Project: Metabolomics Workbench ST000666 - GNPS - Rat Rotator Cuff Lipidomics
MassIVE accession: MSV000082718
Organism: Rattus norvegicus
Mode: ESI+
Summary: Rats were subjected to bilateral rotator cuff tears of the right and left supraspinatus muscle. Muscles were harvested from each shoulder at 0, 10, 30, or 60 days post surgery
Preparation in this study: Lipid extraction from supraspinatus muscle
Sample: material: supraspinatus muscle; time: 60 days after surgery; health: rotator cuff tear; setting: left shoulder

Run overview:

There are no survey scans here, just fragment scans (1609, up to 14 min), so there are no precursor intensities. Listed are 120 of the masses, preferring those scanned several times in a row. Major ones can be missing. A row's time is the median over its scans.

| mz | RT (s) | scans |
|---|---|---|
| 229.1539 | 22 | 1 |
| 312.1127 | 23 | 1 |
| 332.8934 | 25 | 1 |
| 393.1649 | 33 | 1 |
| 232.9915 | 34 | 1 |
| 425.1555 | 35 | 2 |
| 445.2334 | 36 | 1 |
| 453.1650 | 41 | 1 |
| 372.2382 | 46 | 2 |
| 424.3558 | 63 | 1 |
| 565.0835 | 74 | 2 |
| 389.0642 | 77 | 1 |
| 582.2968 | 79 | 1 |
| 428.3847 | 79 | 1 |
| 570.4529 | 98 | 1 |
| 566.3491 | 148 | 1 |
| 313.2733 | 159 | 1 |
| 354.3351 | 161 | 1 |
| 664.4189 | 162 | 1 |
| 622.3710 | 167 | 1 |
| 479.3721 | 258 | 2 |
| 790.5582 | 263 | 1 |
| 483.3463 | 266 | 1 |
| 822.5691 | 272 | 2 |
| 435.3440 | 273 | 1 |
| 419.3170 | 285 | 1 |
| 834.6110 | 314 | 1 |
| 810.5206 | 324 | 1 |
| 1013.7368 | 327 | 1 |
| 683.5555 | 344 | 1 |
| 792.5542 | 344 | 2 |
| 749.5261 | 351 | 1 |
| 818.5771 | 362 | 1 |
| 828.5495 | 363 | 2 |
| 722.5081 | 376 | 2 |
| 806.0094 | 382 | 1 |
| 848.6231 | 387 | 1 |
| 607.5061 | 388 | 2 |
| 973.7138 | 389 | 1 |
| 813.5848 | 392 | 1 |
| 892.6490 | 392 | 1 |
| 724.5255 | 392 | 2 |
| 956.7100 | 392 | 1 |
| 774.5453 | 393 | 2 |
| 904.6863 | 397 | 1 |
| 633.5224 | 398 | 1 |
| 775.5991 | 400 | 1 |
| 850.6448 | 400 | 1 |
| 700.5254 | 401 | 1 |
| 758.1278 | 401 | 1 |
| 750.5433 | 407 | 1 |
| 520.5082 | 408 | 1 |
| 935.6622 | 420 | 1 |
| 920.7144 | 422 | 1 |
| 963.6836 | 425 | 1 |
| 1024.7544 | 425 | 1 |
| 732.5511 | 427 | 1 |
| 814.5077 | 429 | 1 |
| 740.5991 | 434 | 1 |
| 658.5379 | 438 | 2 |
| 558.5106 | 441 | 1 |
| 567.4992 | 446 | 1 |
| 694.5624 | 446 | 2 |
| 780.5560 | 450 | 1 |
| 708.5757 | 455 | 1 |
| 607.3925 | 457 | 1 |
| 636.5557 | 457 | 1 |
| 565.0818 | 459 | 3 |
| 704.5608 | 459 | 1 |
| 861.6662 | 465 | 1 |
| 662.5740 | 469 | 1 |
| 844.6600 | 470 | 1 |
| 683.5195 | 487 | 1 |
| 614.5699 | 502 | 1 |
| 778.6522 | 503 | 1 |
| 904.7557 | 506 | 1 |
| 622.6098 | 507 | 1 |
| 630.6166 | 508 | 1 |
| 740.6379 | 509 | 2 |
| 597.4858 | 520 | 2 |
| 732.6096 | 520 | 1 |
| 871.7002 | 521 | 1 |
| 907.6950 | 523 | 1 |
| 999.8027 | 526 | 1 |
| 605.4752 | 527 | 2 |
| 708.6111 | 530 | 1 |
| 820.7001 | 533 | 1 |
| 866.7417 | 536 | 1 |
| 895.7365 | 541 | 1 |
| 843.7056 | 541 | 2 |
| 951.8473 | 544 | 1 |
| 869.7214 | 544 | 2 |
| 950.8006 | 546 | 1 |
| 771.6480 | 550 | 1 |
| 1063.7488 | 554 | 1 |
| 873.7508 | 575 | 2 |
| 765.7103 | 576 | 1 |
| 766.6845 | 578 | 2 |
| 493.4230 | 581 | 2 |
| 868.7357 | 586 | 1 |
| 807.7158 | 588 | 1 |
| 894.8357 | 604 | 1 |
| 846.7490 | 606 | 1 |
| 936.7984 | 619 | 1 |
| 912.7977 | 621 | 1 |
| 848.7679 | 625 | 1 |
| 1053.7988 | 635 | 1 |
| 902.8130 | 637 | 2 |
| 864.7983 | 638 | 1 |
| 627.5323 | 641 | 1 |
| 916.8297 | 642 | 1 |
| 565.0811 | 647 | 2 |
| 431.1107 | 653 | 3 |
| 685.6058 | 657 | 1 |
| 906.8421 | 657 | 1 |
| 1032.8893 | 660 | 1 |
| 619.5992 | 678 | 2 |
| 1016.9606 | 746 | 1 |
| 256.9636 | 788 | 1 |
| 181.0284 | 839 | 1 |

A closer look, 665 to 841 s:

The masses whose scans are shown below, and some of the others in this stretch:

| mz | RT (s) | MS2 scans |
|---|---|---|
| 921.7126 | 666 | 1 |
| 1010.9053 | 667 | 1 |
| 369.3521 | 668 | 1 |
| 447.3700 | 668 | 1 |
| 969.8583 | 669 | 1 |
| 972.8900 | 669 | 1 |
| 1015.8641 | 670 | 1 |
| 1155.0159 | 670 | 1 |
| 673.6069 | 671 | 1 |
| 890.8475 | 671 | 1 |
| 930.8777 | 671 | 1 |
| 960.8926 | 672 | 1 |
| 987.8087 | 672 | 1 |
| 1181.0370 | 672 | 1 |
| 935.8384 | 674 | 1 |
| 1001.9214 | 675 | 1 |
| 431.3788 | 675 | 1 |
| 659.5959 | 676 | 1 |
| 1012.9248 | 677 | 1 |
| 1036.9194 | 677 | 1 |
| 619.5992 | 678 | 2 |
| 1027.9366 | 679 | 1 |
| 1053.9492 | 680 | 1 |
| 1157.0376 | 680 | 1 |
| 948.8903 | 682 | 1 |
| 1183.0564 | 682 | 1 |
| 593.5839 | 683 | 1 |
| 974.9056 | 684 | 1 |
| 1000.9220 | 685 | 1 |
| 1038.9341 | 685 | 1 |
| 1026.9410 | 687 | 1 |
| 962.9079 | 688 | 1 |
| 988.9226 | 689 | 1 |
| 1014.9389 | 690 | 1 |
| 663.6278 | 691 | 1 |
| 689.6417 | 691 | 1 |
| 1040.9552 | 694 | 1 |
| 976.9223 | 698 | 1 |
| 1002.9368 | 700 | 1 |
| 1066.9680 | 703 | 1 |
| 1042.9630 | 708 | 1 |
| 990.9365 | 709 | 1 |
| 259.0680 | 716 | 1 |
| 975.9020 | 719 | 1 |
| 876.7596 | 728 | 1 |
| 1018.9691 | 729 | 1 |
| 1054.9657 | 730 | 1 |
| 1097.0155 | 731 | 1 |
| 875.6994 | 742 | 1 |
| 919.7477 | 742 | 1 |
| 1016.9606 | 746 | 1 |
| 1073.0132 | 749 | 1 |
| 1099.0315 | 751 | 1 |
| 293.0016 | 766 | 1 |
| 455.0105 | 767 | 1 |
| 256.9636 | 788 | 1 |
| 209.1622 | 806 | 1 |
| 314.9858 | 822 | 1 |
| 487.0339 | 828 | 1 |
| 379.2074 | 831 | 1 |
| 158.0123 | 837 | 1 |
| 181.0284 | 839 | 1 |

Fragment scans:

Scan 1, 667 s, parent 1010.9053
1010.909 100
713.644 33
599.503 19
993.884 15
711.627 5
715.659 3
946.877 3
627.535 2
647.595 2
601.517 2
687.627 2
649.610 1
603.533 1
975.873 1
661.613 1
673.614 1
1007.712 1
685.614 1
Level 3: TG 62:5 | C65H116O6 | [M+NH4]+. Sum composition; the individual chains are not resolved.
Assigned peaks:
- m/z 599.503 C39H67O4+
- m/z 601.517 C39H69O4+
- m/z 627.535 C41H71O4+
- m/z 647.595 C42H79O4+
- m/z 649.610 C42H81O4+
- m/z 687.627 C45H83O4+
- m/z 711.627 C47H83O4+
- m/z 713.644 C47H85O4+
- m/z 715.659 C47H87O4+
- m/z 946.877 C60H116NO6+ (loss of C5H4)
- m/z 993.884 C65H117O6+ (loss of NH3)
- m/z 1010.909 C65H120NO6+ (precursor)

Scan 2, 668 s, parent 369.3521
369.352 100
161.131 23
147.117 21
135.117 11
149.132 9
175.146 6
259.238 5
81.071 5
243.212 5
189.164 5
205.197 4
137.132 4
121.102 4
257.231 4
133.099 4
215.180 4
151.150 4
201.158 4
By mass alone: 147.117 C11H15+, 135.117 C10H15+, 121.102 C9H13+, 81.071 C6H9+. Formula: undetermined. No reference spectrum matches.

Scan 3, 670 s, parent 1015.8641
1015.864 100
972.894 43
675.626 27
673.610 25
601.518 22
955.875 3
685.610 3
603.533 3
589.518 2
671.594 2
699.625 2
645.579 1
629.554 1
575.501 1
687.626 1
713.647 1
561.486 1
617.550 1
Comes out with scan 1, and the two masses fit one molecule, C65H116O6, as [M+NH4]+ there and [M+Na]+ here. That would make the ion C65H116NaO6+.

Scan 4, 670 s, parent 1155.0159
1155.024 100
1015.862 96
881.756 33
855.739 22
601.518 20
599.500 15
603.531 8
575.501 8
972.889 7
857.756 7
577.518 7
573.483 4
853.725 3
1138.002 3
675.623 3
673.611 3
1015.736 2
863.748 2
Ion formula C73H136NO8+; adduct and structure open.

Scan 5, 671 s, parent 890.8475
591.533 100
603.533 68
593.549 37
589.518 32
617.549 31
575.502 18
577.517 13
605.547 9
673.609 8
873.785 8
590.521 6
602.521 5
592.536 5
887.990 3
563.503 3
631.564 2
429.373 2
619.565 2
Best ion formula, uncertain: C57H112NO5+.
Assigned peaks:
- m/z 577.517 C37H69O4+
- m/z 591.533 C38H71O4+
- m/z 593.549 C38H73O4+
- m/z 605.547 C39H73O4+

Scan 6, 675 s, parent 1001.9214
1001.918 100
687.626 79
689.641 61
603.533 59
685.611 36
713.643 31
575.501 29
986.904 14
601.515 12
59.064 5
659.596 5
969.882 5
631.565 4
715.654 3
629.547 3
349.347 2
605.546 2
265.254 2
Best ion formula, uncertain: C63H121N2O6+. This ion alone may not settle the call. (p = 0.87)

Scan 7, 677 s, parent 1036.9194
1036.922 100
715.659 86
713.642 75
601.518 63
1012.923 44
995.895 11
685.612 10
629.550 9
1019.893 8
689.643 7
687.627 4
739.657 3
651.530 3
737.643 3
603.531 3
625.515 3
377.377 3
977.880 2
Likely formula C67H118O6 ([M+NH4]+, ion C67H122NO6+). (p = 0.84). Likely class: Glycerolipids.
Assigned peaks:
- m/z 601.518 C39H69O4+
- m/z 629.550 C41H73O4+
- m/z 685.612 C45H81O4+
- m/z 687.627 C45H83O4+
- m/z 689.643 C45H85O4+
- m/z 713.642 C47H85O4+
- m/z 715.659 C47H87O4+
- m/z 995.895 C65H119O6+ (loss of C2H3N)
- m/z 1019.893 C67H119O6+ (loss of NH3)
- m/z 1036.922 C67H122NO6+ (precursor)

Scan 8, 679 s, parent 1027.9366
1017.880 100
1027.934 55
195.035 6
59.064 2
Best ion formula, uncertain: C65H123N2O6+. This ion alone may not settle the call. Much of the strong signal is not assigned to this ion.

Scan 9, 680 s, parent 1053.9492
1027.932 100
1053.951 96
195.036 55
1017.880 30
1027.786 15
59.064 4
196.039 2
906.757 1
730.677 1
Best ion formula, uncertain: C67H125N2O6+. This ion alone may not settle the call. (p = 0.80).
Assigned peaks:
- m/z 1027.932 C65H123N2O6+ (loss of C2H2)
- m/z 1053.951 C67H125N2O6+ (precursor)

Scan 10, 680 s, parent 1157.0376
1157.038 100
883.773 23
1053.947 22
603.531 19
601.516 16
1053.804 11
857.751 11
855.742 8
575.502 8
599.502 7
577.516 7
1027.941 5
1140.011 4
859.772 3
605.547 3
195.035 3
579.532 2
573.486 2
Ion formula C73H138NO8+; adduct and structure open. (p = 0.91).
Assigned peaks:
- m/z 855.742 C55H99O6+
- m/z 859.772 C55H103O6+
- m/z 883.773 C57H103O6+
- m/z 1027.941 C70H123O4+
- m/z 1053.947 C68H125O7+
- m/z 1140.011 C73H135O8+ (loss of NH3)
- m/z 1157.038 C73H138NO8+ (precursor)

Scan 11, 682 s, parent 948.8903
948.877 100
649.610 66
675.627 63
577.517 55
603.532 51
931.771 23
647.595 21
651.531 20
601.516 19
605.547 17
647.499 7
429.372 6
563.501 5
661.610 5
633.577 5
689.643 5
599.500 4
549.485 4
Level 3: TG 57:1 | C60H114O6 | [M+NH4]+.
Assigned peaks:
- m/z 429.372 C29H49O2+
- m/z 549.485 C35H65O4+
- m/z 563.501 C36H67O4+
- m/z 577.517 C37H69O4+
- m/z 605.547 C39H73O4+
- m/z 633.577 C41H77O4+
- m/z 647.595 C42H79O4+
- m/z 649.610 C42H81O4+
- m/z 661.610 C43H81O4+
- m/z 675.627 C44H83O4+
- m/z 689.643 C45H85O4+

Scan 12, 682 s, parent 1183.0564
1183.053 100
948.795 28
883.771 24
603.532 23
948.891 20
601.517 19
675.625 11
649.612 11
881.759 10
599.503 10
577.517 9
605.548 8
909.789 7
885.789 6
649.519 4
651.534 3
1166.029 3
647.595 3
Ion formula C75H140NO8+; adduct and structure open.

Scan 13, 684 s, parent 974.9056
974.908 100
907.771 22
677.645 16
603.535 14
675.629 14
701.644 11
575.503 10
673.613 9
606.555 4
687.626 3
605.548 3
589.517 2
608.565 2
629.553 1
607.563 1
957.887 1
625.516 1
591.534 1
Level 3: TG 59:2 | C62H116O6 | [M+NH4]+. Sum composition; the individual chains are not resolved.
Assigned peaks:
- m/z 575.503 C37H67O4+
- m/z 589.517 C38H69O4+
- m/z 591.534 C38H71O4+
- m/z 603.535 C39H71O4+
- m/z 605.548 C39H73O4+
- m/z 607.563 C39H75O4+
- m/z 608.565 C38H74NO4+
- m/z 673.613 C44H81O4+
- m/z 675.629 C44H83O4+
- m/z 677.645 C44H85O4+
- m/z 687.626 C45H83O4+
- m/z 701.644 C46H85O4+
- m/z 957.887 C62H117O6+ (loss of NH3)
- m/z 974.908 C62H120NO6+ (precursor)

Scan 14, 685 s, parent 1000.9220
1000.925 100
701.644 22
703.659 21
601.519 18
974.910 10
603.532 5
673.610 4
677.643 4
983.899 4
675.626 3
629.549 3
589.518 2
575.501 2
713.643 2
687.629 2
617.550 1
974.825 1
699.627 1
Ion formula C64H122NO6+; adduct and structure open. (p = 0.96). Likely class: Glycerolipids.
Assigned peaks:
- m/z 575.501 C37H67O4+
- m/z 589.518 C38H69O4+
- m/z 601.519 C39H69O4+
- m/z 603.532 C39H71O4+
- m/z 617.550 C40H73O4+
- m/z 629.549 C41H73O4+
- m/z 673.610 C44H81O4+
- m/z 675.626 C44H83O4+
- m/z 677.643 C44H85O4+
- m/z 687.629 C45H83O4+
- m/z 699.627 C46H83O4+
- m/z 701.644 C46H85O4+
- m/z 703.659 C46H87O4+
- m/z 713.643 C47H85O4+
- m/z 974.910 C62H120NO6+ (loss of C2H2)
- m/z 983.899 C64H119O6+ (loss of NH3)
- m/z 1000.925 C64H122NO6+ (precursor)

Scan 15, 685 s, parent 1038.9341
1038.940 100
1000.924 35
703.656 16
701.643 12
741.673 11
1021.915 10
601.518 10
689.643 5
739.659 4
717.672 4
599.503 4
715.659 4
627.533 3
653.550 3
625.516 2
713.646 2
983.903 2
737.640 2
Best ion formula, uncertain: C67H124NO6+. (p = 0.74). Likely class: Glycerolipids.
Assigned peaks:
- m/z 599.503 C39H67O4+
- m/z 601.518 C39H69O4+
- m/z 625.516 C41H69O4+
- m/z 627.533 C41H71O4+
- m/z 653.550 C43H73O4+
- m/z 689.643 C45H85O4+
- m/z 701.643 C46H85O4+
- m/z 703.656 C46H87O4+
- m/z 713.646 C47H85O4+
- m/z 715.659 C47H87O4+
- m/z 717.672 C47H89O4+
- m/z 737.640 C49H85O4+
- m/z 739.659 C49H87O4+
- m/z 741.673 C49H89O4+
- m/z 983.903 C64H119O6+ (loss of C3H5N)
- m/z 1000.924 C64H122NO6+ (loss of C3H2)
- m/z 1021.915 C67H121O6+ (loss of NH3)
- m/z 1038.940 C67H124NO6+ (precursor)

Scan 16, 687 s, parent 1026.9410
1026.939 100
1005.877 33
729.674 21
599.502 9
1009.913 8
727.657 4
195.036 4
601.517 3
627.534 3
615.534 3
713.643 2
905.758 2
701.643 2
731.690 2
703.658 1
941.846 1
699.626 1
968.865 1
Ion formula C66H124NO6+; adduct and structure open. (p = 0.93). Likely class: Glycerolipids.
Assigned peaks:
- m/z 599.502 C39H67O4+
- m/z 601.517 C39H69O4+
- m/z 615.534 C40H71O4+
- m/z 627.534 C41H71O4+
- m/z 701.643 C46H85O4+
- m/z 713.643 C47H85O4+
- m/z 727.657 C48H87O4+
- m/z 729.674 C48H89O4+
- m/z 731.690 C48H91O4+
- m/z 1009.913 C66H121O6+ (loss of NH3)
- m/z 1026.939 C66H124NO6+ (precursor)

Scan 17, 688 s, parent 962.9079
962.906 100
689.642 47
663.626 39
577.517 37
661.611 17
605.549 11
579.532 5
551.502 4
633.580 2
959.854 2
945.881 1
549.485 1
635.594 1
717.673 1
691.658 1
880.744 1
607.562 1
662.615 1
Lipid: TG 58:1 (C61H116O6, [M+NH4]+).
Assigned peaks:
- m/z 551.502 C35H67O4+
- m/z 577.517 C37H69O4+
- m/z 579.532 C37H71O4+
- m/z 605.549 C39H73O4+
- m/z 661.611 C43H81O4+
- m/z 663.626 C43H83O4+
- m/z 689.642 C45H85O4+
- m/z 962.906 C61H120NO6+ (precursor)

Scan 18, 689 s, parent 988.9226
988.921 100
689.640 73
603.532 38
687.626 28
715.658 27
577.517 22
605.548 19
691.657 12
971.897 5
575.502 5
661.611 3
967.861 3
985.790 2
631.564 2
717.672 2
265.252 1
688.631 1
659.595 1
Level 3: TG 60:2 | C63H118O6 | [M+NH4]+.
Assigned peaks:
- m/z 575.502 C37H67O4+
- m/z 577.517 C37H69O4+
- m/z 603.532 C39H71O4+
- m/z 605.548 C39H73O4+
- m/z 661.611 C43H81O4+
- m/z 687.626 C45H83O4+
- m/z 689.640 C45H85O4+
- m/z 691.657 C45H87O4+
- m/z 715.658 C47H87O4+
- m/z 971.897 C63H119O6+ (loss of NH3)
- m/z 988.921 C63H122NO6+ (precursor)

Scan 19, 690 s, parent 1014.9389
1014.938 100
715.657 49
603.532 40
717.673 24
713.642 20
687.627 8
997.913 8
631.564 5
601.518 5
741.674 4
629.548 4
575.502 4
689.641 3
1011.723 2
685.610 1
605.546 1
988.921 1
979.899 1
Level 3: TG 62:3 | C65H120O6 | [M+NH4]+.
Assigned peaks:
- m/z 575.502 C37H67O4+
- m/z 601.518 C39H69O4+
- m/z 603.532 C39H71O4+
- m/z 629.548 C41H73O4+
- m/z 631.564 C41H75O4+
- m/z 687.627 C45H83O4+
- m/z 689.641 C45H85O4+
- m/z 713.642 C47H85O4+
- m/z 715.657 C47H87O4+
- m/z 717.673 C47H89O4+
- m/z 741.674 C49H89O4+
- m/z 997.913 C65H121O6+ (loss of NH3)
- m/z 1014.938 C65H124NO6+ (precursor)

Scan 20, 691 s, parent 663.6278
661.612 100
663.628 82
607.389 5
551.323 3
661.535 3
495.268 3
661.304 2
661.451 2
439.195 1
Formula candidates: C43H83O4+ 0.30. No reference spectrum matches.

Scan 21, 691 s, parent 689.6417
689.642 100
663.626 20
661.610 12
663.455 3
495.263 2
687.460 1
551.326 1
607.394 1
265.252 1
Precursor loses C2H4 to 661.610. Formula candidates: C45H85O4+ 0.56. The first would be C45H84O4 as [M+H]+. Under C45H85O4+: peaks explained: 663.626 C43H83O4+, 661.610 C43H81O4+. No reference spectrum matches.

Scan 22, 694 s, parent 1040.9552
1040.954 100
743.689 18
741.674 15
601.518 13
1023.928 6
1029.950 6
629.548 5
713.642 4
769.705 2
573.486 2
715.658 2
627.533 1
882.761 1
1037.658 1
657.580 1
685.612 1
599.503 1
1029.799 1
Best ion formula, uncertain: C67H126NO6+.
Assigned peaks:
- m/z 573.486 C37H65O4+
- m/z 601.518 C39H69O4+
- m/z 627.533 C41H71O4+
- m/z 629.548 C41H73O4+
- m/z 657.580 C43H77O4+
- m/z 685.612 C45H81O4+
- m/z 713.642 C47H85O4+
- m/z 715.658 C47H87O4+
- m/z 741.674 C49H89O4+
- m/z 743.689 C49H91O4+
- m/z 769.705 C51H93O4+
- m/z 1023.928 C67H123O6+ (loss of NH3)
- m/z 1040.954 C67H126NO6+ (precursor)

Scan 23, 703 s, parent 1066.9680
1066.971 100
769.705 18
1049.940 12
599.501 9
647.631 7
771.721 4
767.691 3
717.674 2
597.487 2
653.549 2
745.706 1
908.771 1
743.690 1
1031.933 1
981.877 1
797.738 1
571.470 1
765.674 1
Best ion formula, uncertain: C69H128NO6+.
Assigned peaks:
- m/z 597.487 C39H65O4+
- m/z 599.501 C39H67O4+
- m/z 647.631 C43H83O3+
- m/z 653.549 C43H73O4+
- m/z 717.674 C47H89O4+
- m/z 743.690 C49H91O4+
- m/z 745.706 C49H93O4+
- m/z 767.691 C51H91O4+
- m/z 769.705 C51H93O4+
- m/z 771.721 C51H95O4+
- m/z 797.738 C53H97O4+
- m/z 981.877 C64H117O6+ (loss of C5H11N)
- m/z 1031.933 C69H123O5+ (loss of H2O + NH3)
- m/z 1049.940 C69H125O6+ (loss of NH3)
- m/z 1066.971 C69H128NO6+ (precursor)

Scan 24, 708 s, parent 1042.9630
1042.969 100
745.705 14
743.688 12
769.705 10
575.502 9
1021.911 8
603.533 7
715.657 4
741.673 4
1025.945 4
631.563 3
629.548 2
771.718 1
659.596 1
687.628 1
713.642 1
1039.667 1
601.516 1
Best ion formula, uncertain: C67H128NO6+.
Assigned peaks:
- m/z 575.502 C37H67O4+
- m/z 601.516 C39H69O4+
- m/z 603.533 C39H71O4+
- m/z 629.548 C41H73O4+
- m/z 631.563 C41H75O4+
- m/z 659.596 C43H79O4+
- m/z 687.628 C45H83O4+
- m/z 713.642 C47H85O4+
- m/z 715.657 C47H87O4+
- m/z 741.673 C49H89O4+
- m/z 743.688 C49H91O4+
- m/z 745.705 C49H93O4+
- m/z 769.705 C51H93O4+
- m/z 771.718 C51H95O4+
- m/z 1025.945 C67H125O6+ (loss of NH3)
- m/z 1042.969 C67H128NO6+ (precursor)

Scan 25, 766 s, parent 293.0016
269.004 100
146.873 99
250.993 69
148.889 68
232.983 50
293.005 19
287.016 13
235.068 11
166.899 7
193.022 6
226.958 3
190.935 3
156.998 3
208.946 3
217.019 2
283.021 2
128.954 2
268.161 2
Precursor loses C2H2O to 250.993, C2H4O2 to 232.983. Formula: undetermined. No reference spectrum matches.

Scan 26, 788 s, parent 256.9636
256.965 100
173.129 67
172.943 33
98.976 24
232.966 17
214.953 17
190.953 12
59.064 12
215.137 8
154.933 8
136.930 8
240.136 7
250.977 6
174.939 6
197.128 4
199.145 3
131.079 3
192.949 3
Likely inorganic or metal-containing ion. (p = 0.80)

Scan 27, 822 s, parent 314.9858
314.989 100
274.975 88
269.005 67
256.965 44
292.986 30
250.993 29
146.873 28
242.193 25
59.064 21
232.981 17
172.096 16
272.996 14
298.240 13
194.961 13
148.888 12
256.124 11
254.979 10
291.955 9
Likely inorganic or metal-containing ion. (p = 0.80)

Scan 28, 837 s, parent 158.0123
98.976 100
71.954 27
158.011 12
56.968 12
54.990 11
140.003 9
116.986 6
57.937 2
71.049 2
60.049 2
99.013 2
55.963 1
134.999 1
Likely inorganic or metal-containing ion. (p = 0.80)

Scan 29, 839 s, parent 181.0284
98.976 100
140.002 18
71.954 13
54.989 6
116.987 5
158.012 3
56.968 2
Probably not a sample metabolite as such: calcium adduct ion, CaC6H9N2O2+. (p = 0.89)

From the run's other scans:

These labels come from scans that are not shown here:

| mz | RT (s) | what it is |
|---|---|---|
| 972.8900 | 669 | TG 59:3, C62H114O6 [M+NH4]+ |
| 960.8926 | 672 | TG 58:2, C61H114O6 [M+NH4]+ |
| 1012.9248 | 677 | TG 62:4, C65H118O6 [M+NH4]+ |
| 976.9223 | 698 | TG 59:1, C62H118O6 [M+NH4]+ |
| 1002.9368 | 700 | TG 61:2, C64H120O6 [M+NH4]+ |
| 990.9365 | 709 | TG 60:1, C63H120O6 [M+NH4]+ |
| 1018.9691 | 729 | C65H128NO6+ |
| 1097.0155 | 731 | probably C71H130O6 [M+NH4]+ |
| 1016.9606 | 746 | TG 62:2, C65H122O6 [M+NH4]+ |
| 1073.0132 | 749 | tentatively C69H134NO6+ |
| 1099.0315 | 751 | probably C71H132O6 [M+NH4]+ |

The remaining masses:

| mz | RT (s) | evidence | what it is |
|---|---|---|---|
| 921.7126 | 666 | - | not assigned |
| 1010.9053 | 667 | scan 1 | TG 62:5, C65H116O6 [M+NH4]+ |
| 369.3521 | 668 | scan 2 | not assigned |
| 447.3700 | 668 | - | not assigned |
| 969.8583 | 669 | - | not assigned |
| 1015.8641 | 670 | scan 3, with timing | probably [M+Na]+ of the molecule that gives 1010.9053 (TG 62:5) |
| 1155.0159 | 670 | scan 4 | probably C73H136NO8+ |
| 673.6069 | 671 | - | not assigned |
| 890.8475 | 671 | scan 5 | tentatively C57H112NO5+ |
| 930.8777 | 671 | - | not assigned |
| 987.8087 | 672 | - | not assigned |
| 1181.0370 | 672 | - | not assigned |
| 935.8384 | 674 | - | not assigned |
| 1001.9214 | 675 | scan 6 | tentatively C63H121N2O6+ |
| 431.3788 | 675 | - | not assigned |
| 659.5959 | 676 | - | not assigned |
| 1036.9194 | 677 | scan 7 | probably C67H118O6 [M+NH4]+ |
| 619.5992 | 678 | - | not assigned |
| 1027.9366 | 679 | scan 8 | tentatively C65H123N2O6+ (the spectrum may be mixed) |
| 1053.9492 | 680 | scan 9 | tentatively C67H125N2O6+ |
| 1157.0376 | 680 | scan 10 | C73H138NO8+ |
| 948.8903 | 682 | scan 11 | TG 57:1, C60H114O6 [M+NH4]+ |
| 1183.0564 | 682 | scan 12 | probably C75H140NO8+ |
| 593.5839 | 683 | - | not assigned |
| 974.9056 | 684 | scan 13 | TG 59:2, C62H116O6 [M+NH4]+ |
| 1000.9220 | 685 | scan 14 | C64H122NO6+ |
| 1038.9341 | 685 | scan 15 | tentatively C67H124NO6+ |
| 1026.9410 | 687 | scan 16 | C66H124NO6+ |
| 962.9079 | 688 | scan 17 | TG 58:1, C61H116O6 [M+NH4]+ |
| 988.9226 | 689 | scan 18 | TG 60:2, C63H118O6 [M+NH4]+ |
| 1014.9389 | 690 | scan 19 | TG 62:3, C65H120O6 [M+NH4]+ |
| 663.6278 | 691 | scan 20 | not assigned |
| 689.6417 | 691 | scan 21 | not assigned |
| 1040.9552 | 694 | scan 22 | tentatively C67H126NO6+ |
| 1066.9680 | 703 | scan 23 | tentatively C69H128NO6+ |
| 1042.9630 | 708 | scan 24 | tentatively C67H128NO6+ |
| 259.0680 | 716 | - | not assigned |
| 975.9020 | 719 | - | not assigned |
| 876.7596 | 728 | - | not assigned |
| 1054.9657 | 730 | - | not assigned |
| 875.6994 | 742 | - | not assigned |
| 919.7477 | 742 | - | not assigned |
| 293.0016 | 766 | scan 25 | not assigned |
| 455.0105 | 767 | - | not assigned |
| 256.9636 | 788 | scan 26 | probably an inorganic or metal-containing ion |
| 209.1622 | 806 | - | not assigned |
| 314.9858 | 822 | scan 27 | probably an inorganic or metal-containing ion |
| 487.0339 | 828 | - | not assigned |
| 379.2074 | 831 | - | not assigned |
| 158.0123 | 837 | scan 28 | probably an inorganic or metal-containing ion |
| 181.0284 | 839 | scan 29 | probably a calcium adduct ion |

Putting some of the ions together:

- At 667 s, 2 masses probably come from one molecule, TG 62:5 (C65H116O6): 1010.9053 [M+NH4]+ and 1015.8641 [M+Na]+.